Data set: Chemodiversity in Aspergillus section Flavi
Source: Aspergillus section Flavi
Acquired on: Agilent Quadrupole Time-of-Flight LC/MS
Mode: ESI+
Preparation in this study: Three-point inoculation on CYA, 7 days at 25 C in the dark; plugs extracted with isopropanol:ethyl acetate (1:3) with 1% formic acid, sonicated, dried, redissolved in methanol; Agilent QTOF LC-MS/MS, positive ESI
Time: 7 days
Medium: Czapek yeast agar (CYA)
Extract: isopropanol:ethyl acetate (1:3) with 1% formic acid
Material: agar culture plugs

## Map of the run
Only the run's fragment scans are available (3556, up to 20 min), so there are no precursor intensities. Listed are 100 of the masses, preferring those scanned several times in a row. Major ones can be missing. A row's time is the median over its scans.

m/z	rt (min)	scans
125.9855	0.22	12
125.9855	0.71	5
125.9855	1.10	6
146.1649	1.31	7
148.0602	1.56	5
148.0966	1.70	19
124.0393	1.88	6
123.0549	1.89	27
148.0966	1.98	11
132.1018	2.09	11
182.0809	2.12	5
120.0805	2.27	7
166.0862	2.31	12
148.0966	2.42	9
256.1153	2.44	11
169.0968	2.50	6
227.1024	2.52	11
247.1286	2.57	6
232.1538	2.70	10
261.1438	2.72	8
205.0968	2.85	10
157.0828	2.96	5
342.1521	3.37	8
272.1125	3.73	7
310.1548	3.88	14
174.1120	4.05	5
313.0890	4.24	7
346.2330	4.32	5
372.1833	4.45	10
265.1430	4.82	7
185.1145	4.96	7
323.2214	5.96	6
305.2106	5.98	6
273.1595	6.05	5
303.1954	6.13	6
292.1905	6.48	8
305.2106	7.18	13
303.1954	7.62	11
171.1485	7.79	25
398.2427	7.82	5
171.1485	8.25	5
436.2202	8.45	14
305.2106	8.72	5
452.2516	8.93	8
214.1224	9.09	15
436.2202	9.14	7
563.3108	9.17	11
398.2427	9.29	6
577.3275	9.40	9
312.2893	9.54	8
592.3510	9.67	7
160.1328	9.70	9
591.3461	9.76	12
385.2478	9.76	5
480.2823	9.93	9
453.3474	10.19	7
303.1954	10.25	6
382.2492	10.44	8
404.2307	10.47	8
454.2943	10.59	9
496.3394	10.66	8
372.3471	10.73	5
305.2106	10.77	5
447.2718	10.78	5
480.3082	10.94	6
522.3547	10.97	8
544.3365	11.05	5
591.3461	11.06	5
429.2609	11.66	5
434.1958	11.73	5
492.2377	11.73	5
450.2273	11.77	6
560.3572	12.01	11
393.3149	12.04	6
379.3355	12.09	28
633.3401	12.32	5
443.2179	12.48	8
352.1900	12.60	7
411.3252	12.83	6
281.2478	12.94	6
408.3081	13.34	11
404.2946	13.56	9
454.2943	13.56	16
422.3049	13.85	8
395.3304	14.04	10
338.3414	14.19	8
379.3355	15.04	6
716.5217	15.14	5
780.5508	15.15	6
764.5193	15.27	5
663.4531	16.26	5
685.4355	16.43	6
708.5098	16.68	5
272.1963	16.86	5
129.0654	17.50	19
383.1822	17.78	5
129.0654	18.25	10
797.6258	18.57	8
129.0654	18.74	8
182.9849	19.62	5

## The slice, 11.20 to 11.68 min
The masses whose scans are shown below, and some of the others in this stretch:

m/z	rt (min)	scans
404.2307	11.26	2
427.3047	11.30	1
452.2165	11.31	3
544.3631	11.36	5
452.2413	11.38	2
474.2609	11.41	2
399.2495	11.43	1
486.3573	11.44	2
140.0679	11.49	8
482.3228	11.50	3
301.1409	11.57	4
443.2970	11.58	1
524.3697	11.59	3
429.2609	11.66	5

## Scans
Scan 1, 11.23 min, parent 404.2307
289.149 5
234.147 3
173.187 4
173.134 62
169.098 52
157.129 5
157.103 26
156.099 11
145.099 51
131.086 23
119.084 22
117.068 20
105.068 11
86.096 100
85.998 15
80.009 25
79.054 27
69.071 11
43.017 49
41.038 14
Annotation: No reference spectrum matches. No formula scored well. By mass alone: 86.096 C5H12N+, 79.054 C6H7+, 41.038 C3H5+. Possible markers: 86.096 (leucine or isoleucine immonium).

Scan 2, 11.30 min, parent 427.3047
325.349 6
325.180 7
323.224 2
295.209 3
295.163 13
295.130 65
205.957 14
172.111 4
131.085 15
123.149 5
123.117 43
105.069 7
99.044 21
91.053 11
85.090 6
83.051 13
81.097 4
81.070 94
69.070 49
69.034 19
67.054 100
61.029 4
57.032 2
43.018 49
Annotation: Ion formula probably C24H43O6+. Confidence 0.53.

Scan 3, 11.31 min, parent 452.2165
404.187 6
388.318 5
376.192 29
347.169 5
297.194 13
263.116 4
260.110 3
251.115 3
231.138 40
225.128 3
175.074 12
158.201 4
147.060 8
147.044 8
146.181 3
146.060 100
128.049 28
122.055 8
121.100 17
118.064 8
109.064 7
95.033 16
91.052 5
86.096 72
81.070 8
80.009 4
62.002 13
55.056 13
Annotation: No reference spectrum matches. No formula scored well. By mass alone: 128.049 C9H6N+, 86.096 C5H12N+, 81.070 C6H9+. Possible markers: 86.096 (leucine or isoleucine immonium).

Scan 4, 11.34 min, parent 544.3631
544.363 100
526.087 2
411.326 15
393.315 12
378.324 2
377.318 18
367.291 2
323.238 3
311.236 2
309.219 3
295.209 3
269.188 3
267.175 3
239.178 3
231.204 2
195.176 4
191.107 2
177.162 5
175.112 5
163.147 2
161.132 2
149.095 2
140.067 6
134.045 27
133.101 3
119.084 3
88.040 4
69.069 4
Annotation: Assigned product ions: 411.326 C28H43O2+, 377.318 C28H41+, 134.045 C4H8NO4+. Ion formula probably C32H50NO6+. Confidence 0.66.

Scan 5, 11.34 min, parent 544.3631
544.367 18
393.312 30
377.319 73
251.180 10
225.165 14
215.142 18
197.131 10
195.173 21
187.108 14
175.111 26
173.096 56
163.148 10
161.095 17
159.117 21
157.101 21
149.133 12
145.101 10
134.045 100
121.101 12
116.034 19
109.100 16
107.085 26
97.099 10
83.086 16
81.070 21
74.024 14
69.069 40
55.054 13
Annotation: Ion C32H50NO6+, likely [M+H]+ of C32H49NO6; structure open. Confidence 0.87.

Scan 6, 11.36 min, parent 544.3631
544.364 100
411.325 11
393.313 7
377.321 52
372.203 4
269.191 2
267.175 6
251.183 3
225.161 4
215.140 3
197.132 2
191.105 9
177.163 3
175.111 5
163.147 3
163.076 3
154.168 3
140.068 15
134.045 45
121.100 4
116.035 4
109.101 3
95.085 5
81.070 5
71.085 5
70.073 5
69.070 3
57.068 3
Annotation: Assigned ions: 411.325 C28H43O2+, 393.313 C28H41O+, 175.111 C12H15O+, 134.045 C4H8NO4+, 95.085 C7H11+, 71.085 C5H11+. Ion formula probably C32H50NO6+.

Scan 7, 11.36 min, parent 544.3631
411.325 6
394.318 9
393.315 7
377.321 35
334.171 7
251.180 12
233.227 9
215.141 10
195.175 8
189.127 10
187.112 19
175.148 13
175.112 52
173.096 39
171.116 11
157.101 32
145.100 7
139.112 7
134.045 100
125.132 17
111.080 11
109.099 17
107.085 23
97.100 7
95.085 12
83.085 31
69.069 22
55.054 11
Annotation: Fragments: 175.112 C12H15O+, 173.096 C12H13O+, 134.045 C4H8NO4+. Ion formula probably C32H50NO6+. Confidence 0.59.

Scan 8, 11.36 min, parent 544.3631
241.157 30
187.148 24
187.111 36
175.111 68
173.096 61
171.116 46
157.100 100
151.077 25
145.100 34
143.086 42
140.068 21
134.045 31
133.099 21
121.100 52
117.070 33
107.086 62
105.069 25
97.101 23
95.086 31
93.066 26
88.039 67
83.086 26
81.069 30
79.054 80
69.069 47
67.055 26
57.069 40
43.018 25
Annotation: Fragment formulas: 175.111 C12H15O+, 88.039 C3H6NO2+, 79.054 C6H7+. Ion formula probably C32H50NO6+. Confidence 0.54.

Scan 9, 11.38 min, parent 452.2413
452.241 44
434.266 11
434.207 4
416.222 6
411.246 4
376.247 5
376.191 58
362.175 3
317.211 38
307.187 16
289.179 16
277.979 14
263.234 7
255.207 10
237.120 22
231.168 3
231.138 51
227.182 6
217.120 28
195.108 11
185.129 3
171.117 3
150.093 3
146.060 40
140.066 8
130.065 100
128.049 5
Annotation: Ion formula probably C27H34NO5+. A better scan would help confirm this. Confidence 0.79.

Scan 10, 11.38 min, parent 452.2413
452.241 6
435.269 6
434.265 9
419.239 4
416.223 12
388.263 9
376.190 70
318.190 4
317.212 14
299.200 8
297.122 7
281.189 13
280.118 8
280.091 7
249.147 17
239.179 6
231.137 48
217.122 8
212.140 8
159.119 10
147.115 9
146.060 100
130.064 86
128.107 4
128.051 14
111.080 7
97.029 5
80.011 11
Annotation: Ion formula probably C27H34NO5+. A better scan would help confirm this. Confidence 0.77.

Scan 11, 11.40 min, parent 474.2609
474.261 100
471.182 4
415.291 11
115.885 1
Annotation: Ion formula C28H37NNaO4+; adduct and structure open. Another ion of the same compound would help confirm this.

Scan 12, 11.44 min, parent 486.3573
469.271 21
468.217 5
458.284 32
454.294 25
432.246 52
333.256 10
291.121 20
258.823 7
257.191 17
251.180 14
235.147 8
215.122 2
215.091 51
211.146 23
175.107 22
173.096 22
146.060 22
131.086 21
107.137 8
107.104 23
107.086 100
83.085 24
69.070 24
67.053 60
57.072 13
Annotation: Fragment formulas: 107.086 C8H11+, 83.085 C6H11+, 69.070 C5H9+. Ion formula probably C30H48NO4+.

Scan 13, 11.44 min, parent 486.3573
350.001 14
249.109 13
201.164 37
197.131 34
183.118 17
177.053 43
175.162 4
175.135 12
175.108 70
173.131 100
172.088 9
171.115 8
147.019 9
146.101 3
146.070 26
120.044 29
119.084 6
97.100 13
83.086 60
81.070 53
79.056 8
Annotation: Peaks explained: 173.131 C13H17+, 83.086 C6H11+, 81.070 C6H9+. Ion formula probably C30H48NO4+. Confidence 0.80.

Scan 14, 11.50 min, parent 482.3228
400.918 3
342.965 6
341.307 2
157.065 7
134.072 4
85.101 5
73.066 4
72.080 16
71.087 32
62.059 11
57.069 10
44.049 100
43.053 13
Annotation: Probably LPE 18:0, C23H48NO7P, as [M+H]+. Confidence 0.71.

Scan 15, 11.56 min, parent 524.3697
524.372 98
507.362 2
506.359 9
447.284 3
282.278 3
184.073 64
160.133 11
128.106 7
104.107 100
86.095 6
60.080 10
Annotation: lysophosphatidylcholine; LPC 18:0; C26H54NO7P; [M+H]+.

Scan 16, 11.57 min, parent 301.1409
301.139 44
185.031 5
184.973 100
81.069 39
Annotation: Ion formula probably C16H22NaO4+. A better scan would help confirm this.

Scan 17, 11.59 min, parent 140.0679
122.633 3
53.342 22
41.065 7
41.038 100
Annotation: Ion formula probably C5H11NNaO2+. A better scan would help confirm this. Confidence 0.82.

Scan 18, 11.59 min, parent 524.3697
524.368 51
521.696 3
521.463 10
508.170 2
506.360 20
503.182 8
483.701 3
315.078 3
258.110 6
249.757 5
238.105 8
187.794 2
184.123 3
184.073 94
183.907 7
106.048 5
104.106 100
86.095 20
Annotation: Peaks explained: 506.360 C26H53NO6P+, 258.110 C8H21NO6P+, 184.073 C5H15NO4P+, 104.106 C5H14NO+. Lipid: LPC 18:0 (C26H54NO7P, [M+H]+). Branching and the place of the chain on the backbone are not determined.

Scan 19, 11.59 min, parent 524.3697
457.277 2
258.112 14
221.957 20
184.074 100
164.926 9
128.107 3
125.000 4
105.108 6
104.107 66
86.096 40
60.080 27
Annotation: Level 3: LPC 18:0 | C26H54NO7P | [M+H]+.

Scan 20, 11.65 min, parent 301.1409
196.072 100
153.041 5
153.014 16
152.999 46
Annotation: Ion C16H22NaO4+, likely [M+Na]+ of C16H22O4; structure open. A better scan would help confirm this. Confidence 0.75.
Possible structures for C16H22O4 [M+Na]+ (probability): Dibutyl phthalate, CCCCOC(=O)c1ccccc1C(=O)OCCCC 34%; something else 66%

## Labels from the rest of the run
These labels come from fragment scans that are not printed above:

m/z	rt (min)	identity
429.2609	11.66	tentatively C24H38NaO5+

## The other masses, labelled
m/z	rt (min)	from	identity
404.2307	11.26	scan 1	no label
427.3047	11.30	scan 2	tentatively C24H43O6+
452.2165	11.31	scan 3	no label
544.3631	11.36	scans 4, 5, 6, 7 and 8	probably C32H49NO6 [M+H]+
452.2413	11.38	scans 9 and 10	tentatively C27H34NO5+
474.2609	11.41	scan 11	probably C28H37NNaO4+
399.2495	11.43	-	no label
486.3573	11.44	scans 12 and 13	tentatively C30H48NO4+
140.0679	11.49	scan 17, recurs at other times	tentatively C5H11NNaO2+ (perhaps background, or a peak's tail)
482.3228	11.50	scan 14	likely LPE 18:0, C23H48NO7P [M+H]+
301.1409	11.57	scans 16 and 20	probably C16H22O4 [M+Na]+
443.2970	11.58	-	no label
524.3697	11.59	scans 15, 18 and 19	LPC 18:0, C26H54NO7P [M+H]+